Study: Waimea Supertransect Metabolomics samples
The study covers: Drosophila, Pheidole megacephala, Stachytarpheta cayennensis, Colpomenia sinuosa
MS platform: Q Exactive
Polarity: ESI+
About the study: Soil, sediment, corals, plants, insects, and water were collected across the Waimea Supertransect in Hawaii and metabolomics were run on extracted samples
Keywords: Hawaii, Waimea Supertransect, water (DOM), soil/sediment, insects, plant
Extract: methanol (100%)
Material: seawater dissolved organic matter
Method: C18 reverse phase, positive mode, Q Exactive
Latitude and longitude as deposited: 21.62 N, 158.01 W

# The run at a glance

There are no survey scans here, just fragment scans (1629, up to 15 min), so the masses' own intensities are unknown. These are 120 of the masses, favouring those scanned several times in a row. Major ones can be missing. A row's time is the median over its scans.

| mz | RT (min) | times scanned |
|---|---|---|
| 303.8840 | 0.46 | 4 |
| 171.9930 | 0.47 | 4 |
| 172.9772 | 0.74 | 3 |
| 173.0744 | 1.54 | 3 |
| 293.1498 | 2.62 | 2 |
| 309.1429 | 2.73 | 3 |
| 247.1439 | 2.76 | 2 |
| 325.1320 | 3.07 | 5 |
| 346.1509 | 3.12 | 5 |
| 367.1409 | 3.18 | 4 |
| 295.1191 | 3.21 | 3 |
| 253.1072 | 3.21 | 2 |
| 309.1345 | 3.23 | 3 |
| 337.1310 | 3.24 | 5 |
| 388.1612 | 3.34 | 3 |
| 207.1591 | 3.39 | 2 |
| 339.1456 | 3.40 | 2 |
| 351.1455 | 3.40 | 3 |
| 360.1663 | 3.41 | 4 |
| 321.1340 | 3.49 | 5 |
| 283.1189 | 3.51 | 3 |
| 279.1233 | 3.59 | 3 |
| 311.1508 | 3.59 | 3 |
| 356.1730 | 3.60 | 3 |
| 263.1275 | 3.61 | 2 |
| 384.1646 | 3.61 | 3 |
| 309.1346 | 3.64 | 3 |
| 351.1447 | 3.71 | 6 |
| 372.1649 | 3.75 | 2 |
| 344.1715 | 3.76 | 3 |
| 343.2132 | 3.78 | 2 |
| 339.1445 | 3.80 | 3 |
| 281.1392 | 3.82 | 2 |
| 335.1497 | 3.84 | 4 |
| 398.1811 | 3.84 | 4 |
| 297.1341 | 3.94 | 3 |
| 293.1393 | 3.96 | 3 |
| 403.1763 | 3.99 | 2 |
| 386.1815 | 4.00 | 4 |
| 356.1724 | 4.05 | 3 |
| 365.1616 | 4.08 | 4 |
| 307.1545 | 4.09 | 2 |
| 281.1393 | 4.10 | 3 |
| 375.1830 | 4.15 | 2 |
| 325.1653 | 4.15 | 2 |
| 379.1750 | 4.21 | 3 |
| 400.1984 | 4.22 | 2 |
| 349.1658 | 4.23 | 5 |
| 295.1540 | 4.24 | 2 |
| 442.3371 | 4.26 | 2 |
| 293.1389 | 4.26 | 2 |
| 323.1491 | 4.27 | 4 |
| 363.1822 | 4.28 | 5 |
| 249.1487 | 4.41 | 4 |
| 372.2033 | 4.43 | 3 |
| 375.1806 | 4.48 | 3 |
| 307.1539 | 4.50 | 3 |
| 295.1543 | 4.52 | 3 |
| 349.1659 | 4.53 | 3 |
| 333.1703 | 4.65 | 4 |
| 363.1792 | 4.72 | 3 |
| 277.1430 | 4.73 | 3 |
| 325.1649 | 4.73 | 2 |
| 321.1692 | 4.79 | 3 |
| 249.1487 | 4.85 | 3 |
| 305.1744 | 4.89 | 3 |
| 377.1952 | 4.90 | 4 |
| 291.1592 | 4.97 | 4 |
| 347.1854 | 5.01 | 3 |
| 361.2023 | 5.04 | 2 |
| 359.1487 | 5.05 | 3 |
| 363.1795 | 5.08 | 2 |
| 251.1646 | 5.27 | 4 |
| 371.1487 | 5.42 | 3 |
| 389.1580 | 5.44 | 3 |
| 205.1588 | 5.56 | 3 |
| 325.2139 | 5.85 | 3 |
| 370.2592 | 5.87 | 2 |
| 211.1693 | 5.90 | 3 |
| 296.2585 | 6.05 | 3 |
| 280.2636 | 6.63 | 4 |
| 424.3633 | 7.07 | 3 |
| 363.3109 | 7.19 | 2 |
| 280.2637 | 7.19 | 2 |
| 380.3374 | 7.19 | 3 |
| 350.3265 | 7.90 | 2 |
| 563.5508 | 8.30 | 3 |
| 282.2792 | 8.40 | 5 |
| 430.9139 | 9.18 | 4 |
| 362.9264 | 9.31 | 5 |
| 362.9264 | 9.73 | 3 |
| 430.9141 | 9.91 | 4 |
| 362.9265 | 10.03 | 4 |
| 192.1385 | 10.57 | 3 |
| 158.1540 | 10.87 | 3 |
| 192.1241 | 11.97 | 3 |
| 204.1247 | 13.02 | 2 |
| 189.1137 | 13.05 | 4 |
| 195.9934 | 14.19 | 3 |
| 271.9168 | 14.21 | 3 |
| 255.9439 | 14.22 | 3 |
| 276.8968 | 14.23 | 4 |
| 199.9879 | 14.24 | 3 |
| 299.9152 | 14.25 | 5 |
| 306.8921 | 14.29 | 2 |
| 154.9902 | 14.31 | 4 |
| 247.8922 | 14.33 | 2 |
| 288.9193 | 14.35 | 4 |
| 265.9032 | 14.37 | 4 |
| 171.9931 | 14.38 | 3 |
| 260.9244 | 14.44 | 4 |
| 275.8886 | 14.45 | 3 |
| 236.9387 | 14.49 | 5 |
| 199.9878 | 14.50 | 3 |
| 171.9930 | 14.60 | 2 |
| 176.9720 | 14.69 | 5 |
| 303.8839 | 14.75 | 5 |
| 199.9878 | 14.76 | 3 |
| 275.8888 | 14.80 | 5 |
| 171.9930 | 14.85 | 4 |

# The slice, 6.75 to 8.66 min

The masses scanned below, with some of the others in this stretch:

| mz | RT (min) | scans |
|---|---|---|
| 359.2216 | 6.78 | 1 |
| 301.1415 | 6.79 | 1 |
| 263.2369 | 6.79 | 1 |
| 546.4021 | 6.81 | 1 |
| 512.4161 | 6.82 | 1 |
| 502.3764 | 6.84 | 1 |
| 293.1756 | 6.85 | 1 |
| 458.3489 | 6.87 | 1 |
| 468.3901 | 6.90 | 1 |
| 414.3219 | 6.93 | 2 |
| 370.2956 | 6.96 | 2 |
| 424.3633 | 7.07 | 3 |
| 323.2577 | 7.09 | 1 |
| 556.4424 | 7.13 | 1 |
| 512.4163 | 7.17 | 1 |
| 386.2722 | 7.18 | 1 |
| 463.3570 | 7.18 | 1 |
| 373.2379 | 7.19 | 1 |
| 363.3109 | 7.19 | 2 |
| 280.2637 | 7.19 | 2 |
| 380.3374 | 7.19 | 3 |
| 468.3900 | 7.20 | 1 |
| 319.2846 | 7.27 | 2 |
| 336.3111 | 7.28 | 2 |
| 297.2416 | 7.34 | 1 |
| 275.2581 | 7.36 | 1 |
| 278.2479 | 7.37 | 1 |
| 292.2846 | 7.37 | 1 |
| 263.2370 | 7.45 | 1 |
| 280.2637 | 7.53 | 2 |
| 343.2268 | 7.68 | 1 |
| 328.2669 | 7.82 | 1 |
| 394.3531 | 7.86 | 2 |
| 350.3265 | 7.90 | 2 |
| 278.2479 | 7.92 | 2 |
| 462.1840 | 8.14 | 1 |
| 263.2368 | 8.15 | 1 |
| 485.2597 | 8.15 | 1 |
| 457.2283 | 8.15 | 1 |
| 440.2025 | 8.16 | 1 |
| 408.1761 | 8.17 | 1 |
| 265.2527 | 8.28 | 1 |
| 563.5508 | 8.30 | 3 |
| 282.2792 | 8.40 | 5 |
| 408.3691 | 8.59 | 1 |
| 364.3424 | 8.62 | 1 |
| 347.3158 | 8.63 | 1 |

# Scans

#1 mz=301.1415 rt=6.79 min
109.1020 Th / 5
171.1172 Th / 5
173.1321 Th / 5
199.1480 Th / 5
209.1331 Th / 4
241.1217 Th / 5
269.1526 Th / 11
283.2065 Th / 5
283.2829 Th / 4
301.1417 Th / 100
Likely formula C16H22O4 ([M+Na]+, ion C16H22NaO4+).
Annotated peaks: 301.1417 C16H22NaO4+ precursor; 241.1217 C14H18NaO2+ (loss of C2H4O2); 209.1331 C16H17+; 199.1480 C15H19+; 173.1321 C13H17+; 171.1172 C13H15+; 109.1020 C8H13+
Structure candidates for C16H22O4 [M+Na]+, most likely first: Oblongolide G, CC(=O)OCC1CCC2C(C=CC3COC(=O)C32C)C1 (0.12); other (0.88)

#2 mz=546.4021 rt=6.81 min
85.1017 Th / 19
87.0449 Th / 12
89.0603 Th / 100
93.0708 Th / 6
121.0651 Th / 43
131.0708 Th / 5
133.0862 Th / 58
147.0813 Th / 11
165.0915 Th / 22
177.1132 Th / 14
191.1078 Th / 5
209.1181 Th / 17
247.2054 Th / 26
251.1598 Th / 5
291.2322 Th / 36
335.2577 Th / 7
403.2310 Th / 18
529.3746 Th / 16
[M+NH4]+ of C29H52O8; a weak lead is CCCCCCCCCc1ccc(OCCOCCOCCOCCOCCOCCOCCO)cc1 or something close to it. Likely class: Benzene and substituted derivatives.
Annotated peaks: 529.3746 C29H53O8+ (loss of NH3); 291.2322 C19H31O2+; 247.2054 C17H27O+; 209.1181 C12H17O3+; 191.1078 C12H15O2+; 165.0915 C10H13O2+; 147.0813 C10H11O+; 131.0708 C6H11O3+; 121.0651 C8H9O+; 93.0708 C7H9+; 87.0449 C4H7O2+; 85.1017 C6H13+
Structure candidates for C29H52O8 [M+NH4]+, most likely first: CCCCCCCCCc1ccc(OCCOCCOCCOCCOCCOCCOCCO)cc1 (0.22); CCCCCCC(C)(C)c1ccc(OCCOCCOCCOCCOCCOCCOCCO)cc1 (0.18); other (0.60)

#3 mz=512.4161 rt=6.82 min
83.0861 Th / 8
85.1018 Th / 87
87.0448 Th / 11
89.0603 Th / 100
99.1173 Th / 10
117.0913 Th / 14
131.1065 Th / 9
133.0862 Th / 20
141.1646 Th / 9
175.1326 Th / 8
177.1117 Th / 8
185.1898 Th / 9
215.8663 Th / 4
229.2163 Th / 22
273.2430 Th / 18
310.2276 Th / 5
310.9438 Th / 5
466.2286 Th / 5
[M+NH4]+ of C26H54O8; a weak lead is Dodecylheptaglycol, CCCCCCCCCCCCOCCOCCOCCOCCOCCOCCOCCO or something close to it. Likely class: Organooxygen compounds.
Annotated peaks: 273.2430 C16H33O3+; 229.2163 C14H29O2+; 185.1898 C12H25O+; 175.1326 C9H19O3+; 141.1646 C10H21+; 133.0862 C6H13O3+; 131.1065 C7H15O2+; 117.0913 C6H13O2+; 99.1173 C7H15+; 89.0603 C4H9O2+; 87.0448 C4H7O2+; 85.1018 C6H13+; 83.0861 C6H11+

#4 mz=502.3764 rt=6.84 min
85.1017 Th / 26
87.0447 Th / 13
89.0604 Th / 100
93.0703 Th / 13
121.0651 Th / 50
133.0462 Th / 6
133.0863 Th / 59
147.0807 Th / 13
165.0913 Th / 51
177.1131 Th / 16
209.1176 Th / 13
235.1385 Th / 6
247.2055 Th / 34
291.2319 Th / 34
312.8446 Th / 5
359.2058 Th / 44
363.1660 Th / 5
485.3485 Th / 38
Likely formula C27H48O7 ([M+NH4]+, ion C27H52NO7+).
Annotated peaks: 485.3485 C27H49O7+ (loss of NH3); 359.2058 C18H31O7+; 247.2055 C17H27O+; 209.1176 C12H17O3+; 165.0913 C10H13O2+; 147.0807 C10H11O+; 121.0651 C8H9O+; 93.0703 C7H9+; 87.0447 C4H7O2+; 85.1017 C6H13+
Structure candidates for C27H48O7 [M+NH4]+, most likely first: CCCCCCC(C)(C)c1ccc(OCCOCCOCCOCCOCCOCCO)cc1 (0.21); CCCCCCCCCc1ccc(OCCOCCOCCOCCOCCOCCO)cc1 (0.14); other (0.65)

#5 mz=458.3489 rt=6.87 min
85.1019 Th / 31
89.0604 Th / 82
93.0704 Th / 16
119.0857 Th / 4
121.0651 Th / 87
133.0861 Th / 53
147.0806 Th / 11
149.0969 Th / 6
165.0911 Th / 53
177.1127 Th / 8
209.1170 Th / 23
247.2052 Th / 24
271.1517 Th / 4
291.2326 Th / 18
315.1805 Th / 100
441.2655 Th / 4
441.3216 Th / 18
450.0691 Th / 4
Likely formula C25H44O6 ([M+NH4]+, ion C25H48NO6+). Likely class: Benzene and substituted derivatives.
Annotated peaks: 441.3216 C25H45O6+ (loss of NH3); 315.1805 C16H27O6+; 247.2052 C17H27O+; 209.1170 C12H17O3+; 165.0911 C10H13O2+; 149.0969 C10H13O+; 147.0806 C10H11O+; 121.0651 C8H9O+; 93.0704 C7H9+; 85.1019 C6H13+
Structure candidates for C25H44O6 [M+NH4]+, most likely first: CCCCCCC(C)(C)c1ccc(OCCOCCOCCOCCOCCO)cc1 (0.28); CCCCCCCCCc1ccc(OCCOCCOCCOCCOCCO)cc1 (0.14); other (0.58)

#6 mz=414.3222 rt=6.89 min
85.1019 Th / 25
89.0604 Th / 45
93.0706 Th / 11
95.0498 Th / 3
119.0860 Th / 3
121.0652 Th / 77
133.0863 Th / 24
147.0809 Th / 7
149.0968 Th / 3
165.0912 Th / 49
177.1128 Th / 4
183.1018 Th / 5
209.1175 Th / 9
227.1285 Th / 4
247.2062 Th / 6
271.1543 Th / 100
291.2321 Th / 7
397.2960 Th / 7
Likely formula C23H40O5 ([M+NH4]+, ion C23H44NO5+).
Annotated peaks: 397.2960 C23H41O5+ (loss of NH3); 271.1543 C14H23O5+; 209.1175 C12H17O3+; 183.1018 C10H15O3+; 165.0912 C10H13O2+; 147.0809 C10H11O+; 121.0652 C8H9O+; 93.0706 C7H9+; 85.1019 C6H13+

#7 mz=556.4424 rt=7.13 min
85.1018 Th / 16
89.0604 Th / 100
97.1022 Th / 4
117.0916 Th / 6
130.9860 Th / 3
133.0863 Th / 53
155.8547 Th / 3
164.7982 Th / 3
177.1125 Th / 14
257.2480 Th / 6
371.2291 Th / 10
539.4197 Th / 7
[M+NH4]+ of C28H58O9; a weak lead is Octaethylene glycol monododecyl ether, CCCCCCCCCCCCOCCOCCOCCOCCOCCOCCOCCOCCO or something close to it.
Annotated peaks: 539.4197 C28H59O9+ (loss of NH3); 371.2291 C16H35O9+; 257.2480 C16H33O2+; 177.1125 C8H17O4+; 133.0863 C6H13O3+; 117.0916 C6H13O2+; 97.1022 C7H13+; 89.0604 C4H9O2+; 85.1018 C6H13+

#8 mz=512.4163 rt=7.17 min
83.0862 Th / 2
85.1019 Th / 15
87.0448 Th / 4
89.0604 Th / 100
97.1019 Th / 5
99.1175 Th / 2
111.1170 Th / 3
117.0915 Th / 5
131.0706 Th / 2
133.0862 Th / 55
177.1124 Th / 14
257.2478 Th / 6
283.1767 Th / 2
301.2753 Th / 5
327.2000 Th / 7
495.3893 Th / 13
Likely Dodecylheptaglycol, CCCCCCCCCCCCOCCOCCOCCOCCOCCOCCOCCO or a close isomer (C26H54O8, [M+NH4]+). Likely class: Organooxygen compounds.
Annotated peaks: 495.3893 C26H55O8+ (loss of NH3); 257.2478 C16H33O2+; 177.1124 C8H17O4+; 133.0862 C6H13O3+; 117.0915 C6H13O2+; 97.1019 C7H13+; 89.0604 C4H9O2+; 85.1019 C6H13+

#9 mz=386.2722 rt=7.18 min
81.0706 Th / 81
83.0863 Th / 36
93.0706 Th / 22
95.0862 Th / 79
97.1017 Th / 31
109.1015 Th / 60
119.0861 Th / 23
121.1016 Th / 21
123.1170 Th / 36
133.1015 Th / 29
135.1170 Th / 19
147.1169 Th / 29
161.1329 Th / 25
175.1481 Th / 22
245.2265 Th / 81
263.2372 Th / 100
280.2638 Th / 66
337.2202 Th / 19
Candidate ion formulas, none certain: C21H40NO3S+, score 0.83. Top candidate: [M+H]+ of C21H39NO3S. Under C21H40NO3S+: fragment formulas: 337.2202 C20H33O2S+, 280.2638 C18H34NO+, 263.2372 C18H31O+, 245.2265 C18H29+, 175.1481 C13H19+, 161.1329 C12H17+, 147.1169 C11H15+, 135.1170 C10H15+, 133.1015 C10H13+, 123.1170 C9H15+, 121.1016 C9H13+, 119.0861 C9H11+, 109.1015 C8H13+, 97.1017 C7H13+, 95.0862 C7H11+, 93.0706 C7H9+, 83.0863 C6H11+, 81.0706 C6H9+.

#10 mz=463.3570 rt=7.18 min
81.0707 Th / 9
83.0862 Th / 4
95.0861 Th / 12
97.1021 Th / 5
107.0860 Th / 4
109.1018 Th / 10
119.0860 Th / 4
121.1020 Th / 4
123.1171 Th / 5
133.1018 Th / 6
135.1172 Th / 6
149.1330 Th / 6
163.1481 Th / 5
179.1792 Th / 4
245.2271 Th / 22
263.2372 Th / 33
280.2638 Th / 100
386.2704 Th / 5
Ion formula probably C32H47O2+. This ion alone may not settle the call. Much of the strong signal is not assigned to this ion.

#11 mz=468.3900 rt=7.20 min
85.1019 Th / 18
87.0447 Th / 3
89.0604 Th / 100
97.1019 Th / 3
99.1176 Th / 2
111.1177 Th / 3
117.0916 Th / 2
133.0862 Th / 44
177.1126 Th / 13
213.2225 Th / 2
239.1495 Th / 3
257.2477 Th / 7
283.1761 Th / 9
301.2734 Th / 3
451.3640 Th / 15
Likely formula C24H50O7 ([M+NH4]+, ion C24H54NO7+).
Annotated peaks: 451.3640 C24H51O7+ (loss of NH3); 283.1761 C12H27O7+; 257.2477 C16H33O2+; 85.1019 C6H13+
Structure candidates for C24H50O7 [M+NH4]+, most likely first: Hexaethylene glycol monododecyl ether, CCCCCCCCCCCCOCCOCCOCCOCCOCCOCCO (0.38); CCCCCCCCCCC(C)OCCOCCOCCOCCOCCOCCO (in silico) (0.05); other (0.57)

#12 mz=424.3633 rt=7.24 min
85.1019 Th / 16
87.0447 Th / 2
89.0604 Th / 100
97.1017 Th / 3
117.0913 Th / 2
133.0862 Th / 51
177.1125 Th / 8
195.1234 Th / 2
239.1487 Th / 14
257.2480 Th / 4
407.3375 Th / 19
Likely Laureth-5, CCCCCCCCCCCCOCCOCCOCCOCCOCCO or a close isomer (C22H46O6, [M+NH4]+).
Annotated peaks: 407.3375 C22H47O6+ (loss of NH3); 239.1487 C10H23O6+; 85.1019 C6H13+

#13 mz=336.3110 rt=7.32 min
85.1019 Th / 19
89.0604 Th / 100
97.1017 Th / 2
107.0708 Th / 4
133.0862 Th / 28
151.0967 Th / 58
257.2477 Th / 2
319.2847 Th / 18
Likely Triethylene Glycol Monododecyl Ether, CCCCCCCCCCCCOCCOCCOCCO or a close isomer (C18H38O4, [M+NH4]+). Likely class: Organooxygen compounds.
Annotated peaks: 319.2847 C18H39O4+ (loss of NH3); 151.0967 C6H15O4+; 107.0708 C4H11O3+; 85.1019 C6H13+

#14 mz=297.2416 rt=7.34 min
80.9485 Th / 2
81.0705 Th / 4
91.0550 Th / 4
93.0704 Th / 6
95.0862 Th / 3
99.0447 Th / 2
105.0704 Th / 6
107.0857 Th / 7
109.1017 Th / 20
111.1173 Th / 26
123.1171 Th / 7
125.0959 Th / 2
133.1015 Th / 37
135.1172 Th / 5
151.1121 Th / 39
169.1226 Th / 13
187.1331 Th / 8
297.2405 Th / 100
Candidate ion formulas, none certain: C18H33O3+, score 0.67. Under C18H33O3+: fragments: 187.1331 C10H19O3+, 169.1226 C10H17O2+, 151.1121 C10H15O+, 135.1172 C10H15+, 133.1015 C10H13+, 125.0959 C8H13O+, 123.1171 C9H15+, 111.1173 C8H15+, 109.1017 C8H13+, 107.0857 C8H11+, 105.0704 C8H9+, 99.0447 C5H7O2+, 95.0862 C7H11+, 93.0704 C7H9+, 91.0550 C7H7+, 81.0705 C6H9+.

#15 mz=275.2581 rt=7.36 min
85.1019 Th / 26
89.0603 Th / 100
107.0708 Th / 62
Likely 2-(2-dodecoxyethoxy)ethanol, CCCCCCCCCCCCOCCOCCO or a close isomer (C16H34O3, [M+H]+). Likely class: Organooxygen compounds.
Annotated peaks: 107.0708 C4H11O3+; 85.1019 C6H13+

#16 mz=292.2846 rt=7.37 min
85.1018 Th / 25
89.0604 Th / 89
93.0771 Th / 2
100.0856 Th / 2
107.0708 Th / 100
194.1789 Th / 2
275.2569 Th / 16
Comes out with scan 15, and together they fit one molecule, C16H34O3, as [M+H]+ there and [M+NH4]+ here. [M+NH4]+ of C16H34O3; a weak lead is 2-(2-dodecoxyethoxy)ethanol, CCCCCCCCCCCCOCCOCCO or something close to it. Likely class: Organooxygen compounds.
Annotated peaks: 107.0708 C4H11O3+; 85.1018 C6H13+

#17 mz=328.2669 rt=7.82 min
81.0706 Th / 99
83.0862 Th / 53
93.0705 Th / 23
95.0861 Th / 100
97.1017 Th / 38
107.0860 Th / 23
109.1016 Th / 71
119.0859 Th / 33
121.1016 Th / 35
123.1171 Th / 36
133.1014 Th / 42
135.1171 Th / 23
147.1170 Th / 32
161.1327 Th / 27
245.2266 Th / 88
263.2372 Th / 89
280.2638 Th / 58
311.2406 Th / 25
Ion C19H38NOS+; neutral C19H37NOS, RDBE 2; structure open.
Annotated peaks: 311.2406 C19H35OS+ (loss of NH3); 280.2638 C18H34NO+ (loss of CH4S); 263.2372 C18H31O+; 245.2266 C18H29+; 161.1327 C12H17+; 147.1170 C11H15+; 135.1171 C10H15+; 133.1014 C10H13+; 123.1171 C9H15+; 121.1016 C9H13+; 119.0859 C9H11+; 109.1016 C8H13+; 107.0860 C8H11+; 97.1017 C7H13+; 95.0861 C7H11+; 93.0705 C7H9+; 83.0862 C6H11+; 81.0706 C6H9+

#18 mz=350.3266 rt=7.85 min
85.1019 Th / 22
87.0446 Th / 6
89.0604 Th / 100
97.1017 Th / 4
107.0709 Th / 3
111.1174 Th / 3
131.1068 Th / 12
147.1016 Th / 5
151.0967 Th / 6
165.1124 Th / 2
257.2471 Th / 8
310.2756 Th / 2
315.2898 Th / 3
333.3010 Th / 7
[M+NH4]+ of C19H40O4; a weak lead is 2-[2-(2-tridecoxyethoxy)ethoxy]ethanol, CCCCCCCCCCCCCOCCOCCOCCO or something close to it. Likely class: Organooxygen compounds.
Annotated peaks: 333.3010 C19H41O4+ (loss of NH3); 257.2471 C16H33O2+; 151.0967 C6H15O4+; 147.1016 C7H15O3+; 131.1068 C7H15O2+; 97.1017 C7H13+; 87.0446 C4H7O2+; 85.1019 C6H13+
Structure candidates for C19H40O4 [M+NH4]+, most likely first: 2-[2-(2-tridecoxyethoxy)ethoxy]ethanol, CCCCCCCCCCCCCOCCOCCOCCO (0.28); 2-[2-[2-(11-methyldodecoxy)ethoxy]ethoxy]ethanol, CC(C)CCCCCCCCCCOCCOCCOCCO (0.05); CCCCCCCCCCCCOCCCOCCOCCO (in silico) (0.03); other (0.64)

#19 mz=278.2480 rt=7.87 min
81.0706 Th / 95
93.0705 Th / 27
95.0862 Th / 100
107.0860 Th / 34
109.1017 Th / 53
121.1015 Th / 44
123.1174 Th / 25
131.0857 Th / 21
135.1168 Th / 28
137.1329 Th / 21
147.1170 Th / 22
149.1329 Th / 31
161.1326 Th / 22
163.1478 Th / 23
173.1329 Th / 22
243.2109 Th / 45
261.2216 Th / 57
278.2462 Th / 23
Probably FA 18:3 amide, C18H31NO, as [M+H]+.
Annotated peaks: 278.2462 C18H32NO+ precursor; 261.2216 C18H29O+ (loss of NH3); 243.2109 C18H27+ (loss of H2O + NH3); 163.1478 C12H19+; 161.1326 C12H17+; 149.1329 C11H17+; 147.1170 C11H15+; 137.1329 C10H17+; 135.1168 C10H15+; 131.0857 C10H11+; 123.1174 C9H15+; 121.1015 C9H13+; 109.1017 C8H13+; 107.0860 C8H11+; 95.0862 C7H11+; 93.0705 C7H9+; 81.0706 C6H9+

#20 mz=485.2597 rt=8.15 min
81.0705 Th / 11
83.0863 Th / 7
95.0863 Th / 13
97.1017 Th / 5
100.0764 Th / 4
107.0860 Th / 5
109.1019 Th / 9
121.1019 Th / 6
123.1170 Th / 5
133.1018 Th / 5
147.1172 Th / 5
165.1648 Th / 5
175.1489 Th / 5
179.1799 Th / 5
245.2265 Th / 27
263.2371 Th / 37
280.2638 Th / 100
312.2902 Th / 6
By mass alone: 165.1648 C12H21+, 123.1170 C9H15+, 121.1019 C9H13+, 109.1019 C8H13+, 97.1017 C7H13+, 95.0863 C7H11+, 83.0863 C6H11+, 81.0705 C6H9+.

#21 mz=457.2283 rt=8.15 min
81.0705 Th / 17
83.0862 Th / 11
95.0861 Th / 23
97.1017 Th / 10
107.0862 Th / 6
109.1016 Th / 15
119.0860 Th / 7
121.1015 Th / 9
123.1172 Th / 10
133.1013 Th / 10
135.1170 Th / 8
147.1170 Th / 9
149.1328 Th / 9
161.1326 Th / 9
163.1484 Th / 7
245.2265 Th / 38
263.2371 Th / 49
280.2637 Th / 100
By mass alone: 163.1484 C12H19+, 161.1326 C12H17+, 149.1328 C11H17+, 147.1170 C11H15+, 135.1170 C10H15+, 133.1013 C10H13+, 123.1172 C9H15+, 121.1015 C9H13+, 119.0860 C9H11+, 109.1016 C8H13+, 107.0862 C8H11+, 97.1017 C7H13+, 95.0861 C7H11+, 83.0862 C6H11+, 81.0705 C6H9+.

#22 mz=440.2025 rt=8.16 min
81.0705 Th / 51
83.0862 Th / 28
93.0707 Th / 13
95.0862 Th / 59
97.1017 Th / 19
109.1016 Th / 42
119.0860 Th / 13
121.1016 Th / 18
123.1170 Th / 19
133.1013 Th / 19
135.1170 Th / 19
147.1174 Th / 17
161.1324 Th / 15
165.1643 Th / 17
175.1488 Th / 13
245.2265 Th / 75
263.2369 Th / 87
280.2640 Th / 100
By mass alone: 165.1643 C12H21+, 161.1324 C12H17+, 147.1174 C11H15+, 135.1170 C10H15+, 133.1013 C10H13+, 123.1170 C9H15+, 121.1016 C9H13+, 119.0860 C9H11+, 109.1016 C8H13+, 97.1017 C7H13+, 95.0862 C7H11+, 93.0707 C7H9+, 83.0862 C6H11+, 81.0705 C6H9+.

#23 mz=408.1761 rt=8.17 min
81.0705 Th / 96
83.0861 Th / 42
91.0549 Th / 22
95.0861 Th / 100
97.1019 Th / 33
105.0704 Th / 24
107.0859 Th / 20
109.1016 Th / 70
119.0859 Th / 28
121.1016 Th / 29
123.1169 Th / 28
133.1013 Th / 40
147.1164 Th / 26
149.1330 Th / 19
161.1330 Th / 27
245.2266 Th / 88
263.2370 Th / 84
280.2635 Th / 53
By mass alone: 161.1330 C12H17+, 149.1330 C11H17+, 133.1013 C10H13+, 123.1169 C9H15+, 121.1016 C9H13+, 119.0859 C9H11+, 109.1016 C8H13+, 107.0859 C8H11+, 105.0704 C8H9+, 97.1019 C7H13+, 95.0861 C7H11+, 91.0549 C7H7+, 83.0861 C6H11+, 81.0705 C6H9+.

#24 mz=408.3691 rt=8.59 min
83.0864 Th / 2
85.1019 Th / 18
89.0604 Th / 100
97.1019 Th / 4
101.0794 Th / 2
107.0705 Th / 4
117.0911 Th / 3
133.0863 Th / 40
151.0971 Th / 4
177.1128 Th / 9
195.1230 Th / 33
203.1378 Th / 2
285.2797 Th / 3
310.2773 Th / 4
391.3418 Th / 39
[M+NH4]+ of C22H46O5; a weak lead is 2-[2-[2-(2-tetradecoxyethoxy)ethoxy]ethoxy]ethanol, CCCCCCCCCCCCCCOCCOCCOCCOCCO or something close to it.
Annotated peaks: 391.3418 C22H47O5+ (loss of NH3); 195.1230 C8H19O5+; 107.0705 C4H11O3+; 97.1019 C7H13+; 85.1019 C6H13+

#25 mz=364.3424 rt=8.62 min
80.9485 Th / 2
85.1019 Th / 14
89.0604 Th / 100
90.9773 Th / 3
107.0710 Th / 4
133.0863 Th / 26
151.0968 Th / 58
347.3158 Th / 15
[M+NH4]+ of C20H42O4; a weak lead is 2-[2-(2-tetradecoxyethoxy)ethoxy]ethanol, CCCCCCCCCCCCCCOCCOCCOCCO or something close to it.
Annotated peaks: 347.3158 C20H43O4+ (loss of NH3); 151.0968 C6H15O4+; 85.1019 C6H13+

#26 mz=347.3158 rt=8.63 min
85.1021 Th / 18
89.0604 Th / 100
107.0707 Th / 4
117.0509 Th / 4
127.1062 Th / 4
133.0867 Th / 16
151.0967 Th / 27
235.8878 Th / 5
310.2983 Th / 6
Appears at about the same time as scan 25, and the two masses fit one molecule, C20H42O4, as [M+NH4]+ there and [M+H]+ here. Likely 2-[2-(2-tetradecoxyethoxy)ethoxy]ethanol, CCCCCCCCCCCCCCOCCOCCOCCO or a close isomer (C20H42O4, [M+H]+). Likely class: Organooxygen compounds.
Annotated peaks: 151.0967 C6H15O4+; 107.0707 C4H11O3+; 85.1021 C6H13+

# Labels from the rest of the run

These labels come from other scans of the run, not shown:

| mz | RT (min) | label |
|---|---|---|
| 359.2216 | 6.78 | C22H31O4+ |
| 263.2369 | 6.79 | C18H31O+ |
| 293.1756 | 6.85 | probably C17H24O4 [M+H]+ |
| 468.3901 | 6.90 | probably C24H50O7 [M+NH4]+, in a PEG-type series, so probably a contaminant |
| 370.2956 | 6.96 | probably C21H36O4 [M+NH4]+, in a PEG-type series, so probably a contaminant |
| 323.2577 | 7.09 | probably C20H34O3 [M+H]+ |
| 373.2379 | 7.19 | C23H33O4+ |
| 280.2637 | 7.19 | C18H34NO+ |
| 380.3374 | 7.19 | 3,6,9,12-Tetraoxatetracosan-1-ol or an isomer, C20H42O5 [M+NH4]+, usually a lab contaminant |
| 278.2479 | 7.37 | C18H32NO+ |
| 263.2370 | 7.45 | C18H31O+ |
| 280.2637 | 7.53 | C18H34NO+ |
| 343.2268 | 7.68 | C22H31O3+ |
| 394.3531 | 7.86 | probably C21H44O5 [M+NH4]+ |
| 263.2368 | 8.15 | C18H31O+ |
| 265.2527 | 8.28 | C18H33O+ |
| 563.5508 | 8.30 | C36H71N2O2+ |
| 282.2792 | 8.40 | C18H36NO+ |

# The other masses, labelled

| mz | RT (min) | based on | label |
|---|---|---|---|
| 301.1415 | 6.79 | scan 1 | probably C16H22O4 [M+Na]+ |
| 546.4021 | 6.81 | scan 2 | tentatively CCCCCCCCCc1ccc(OCCOCCOCCOCCOCCOCCOCCO)cc1 or an isomer, C29H52O8 [M+NH4]+, usually a lab contaminant |
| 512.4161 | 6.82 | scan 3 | tentatively Dodecylheptaglycol or an isomer, C26H54O8 [M+NH4]+, usually a lab contaminant |
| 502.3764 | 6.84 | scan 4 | probably C27H48O7 [M+NH4]+, in a PEG-type series, so probably a contaminant |
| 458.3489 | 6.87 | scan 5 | probably C25H44O6 [M+NH4]+, in a PEG-type series, so probably a contaminant |
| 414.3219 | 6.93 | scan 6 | probably C23H40O5 [M+NH4]+, in a PEG-type series, so probably a contaminant |
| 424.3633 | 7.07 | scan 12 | likely Laureth-5 or an isomer, C22H46O6 [M+NH4]+, usually a lab contaminant |
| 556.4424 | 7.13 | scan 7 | tentatively Octaethylene glycol monododecyl ether or an isomer, C28H58O9 [M+NH4]+, usually a lab contaminant |
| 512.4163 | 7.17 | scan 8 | likely Dodecylheptaglycol or an isomer, C26H54O8 [M+NH4]+, usually a lab contaminant |
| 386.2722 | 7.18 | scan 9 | unlabelled |
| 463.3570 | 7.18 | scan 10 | tentatively C32H47O2+ (the spectrum may be mixed) |
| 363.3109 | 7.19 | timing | probably [M+H]+ of the molecule that gives 380.3374 (3,6,9,12-Tetraoxatetracosan-1-ol or an isomer), usually a lab contaminant |
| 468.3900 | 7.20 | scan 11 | probably C24H50O7 [M+NH4]+, in a PEG-type series, so probably a contaminant |
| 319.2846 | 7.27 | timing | probably [M+H]+ of the molecule that gives 336.3111 (likely Triethylene Glycol Monododecyl Ether or an isomer), usually a lab contaminant |
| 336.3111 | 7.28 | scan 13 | likely Triethylene Glycol Monododecyl Ether or an isomer, C18H38O4 [M+NH4]+, usually a lab contaminant |
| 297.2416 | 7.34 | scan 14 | unlabelled |
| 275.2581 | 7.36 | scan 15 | likely 2-(2-dodecoxyethoxy)ethanol or an isomer, C16H34O3 [M+H]+, usually a lab contaminant |
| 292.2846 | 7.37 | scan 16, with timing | probably [M+NH4]+ of the molecule that gives 275.2581 (likely 2-(2-dodecoxyethoxy)ethanol or an isomer), usually a lab contaminant |
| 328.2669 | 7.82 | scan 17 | C19H38NOS+ |
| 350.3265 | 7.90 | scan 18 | tentatively 2-[2-(2-tridecoxyethoxy)ethoxy]ethanol or an isomer, C19H40O4 [M+NH4]+, usually a lab contaminant |
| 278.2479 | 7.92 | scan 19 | likely FA 18:3 amide, C18H31NO [M+H]+ |
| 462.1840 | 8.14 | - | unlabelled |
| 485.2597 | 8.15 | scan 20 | unlabelled |
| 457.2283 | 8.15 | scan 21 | unlabelled |
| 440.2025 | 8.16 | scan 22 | unlabelled |
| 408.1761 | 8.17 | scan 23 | unlabelled |
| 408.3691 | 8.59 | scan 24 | tentatively 2-[2-[2-(2-tetradecoxyethoxy)ethoxy]ethoxy]ethanol or an isomer, C22H46O5 [M+NH4]+, usually a lab contaminant |
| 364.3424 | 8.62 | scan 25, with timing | probably [M+NH4]+ of the molecule that gives 347.3158 (likely 2-[2-(2-tetradecoxyethoxy)ethoxy]ethanol or an isomer), usually a lab contaminant |
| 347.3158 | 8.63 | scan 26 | likely 2-[2-(2-tetradecoxyethoxy)ethoxy]ethanol or an isomer, C20H42O4 [M+H]+, usually a lab contaminant |

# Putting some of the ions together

- At 7.19 min, 2 masses probably come from one molecule, 3,6,9,12-Tetraoxatetracosan-1-ol or an isomer (C20H42O5), usually a lab contaminant: 380.3374 [M+NH4]+ and 363.3109 [M+H]+.
- At 7.28 min, 2 masses probably come from one molecule, likely Triethylene Glycol Monododecyl Ether or an isomer (C18H38O4), usually a lab contaminant: 336.3111 [M+NH4]+ and 319.2846 [M+H]+.
- At 7.36 min, 2 masses probably come from one molecule, likely 2-(2-dodecoxyethoxy)ethanol or an isomer (C16H34O3), usually a lab contaminant: 275.2581 [M+H]+ and 292.2846 [M+NH4]+.
- At 8.63 min, 2 masses probably come from one molecule, likely 2-[2-(2-tetradecoxyethoxy)ethoxy]ethanol or an isomer (C20H42O4), usually a lab contaminant: 347.3158 [M+H]+ and 364.3424 [M+NH4]+.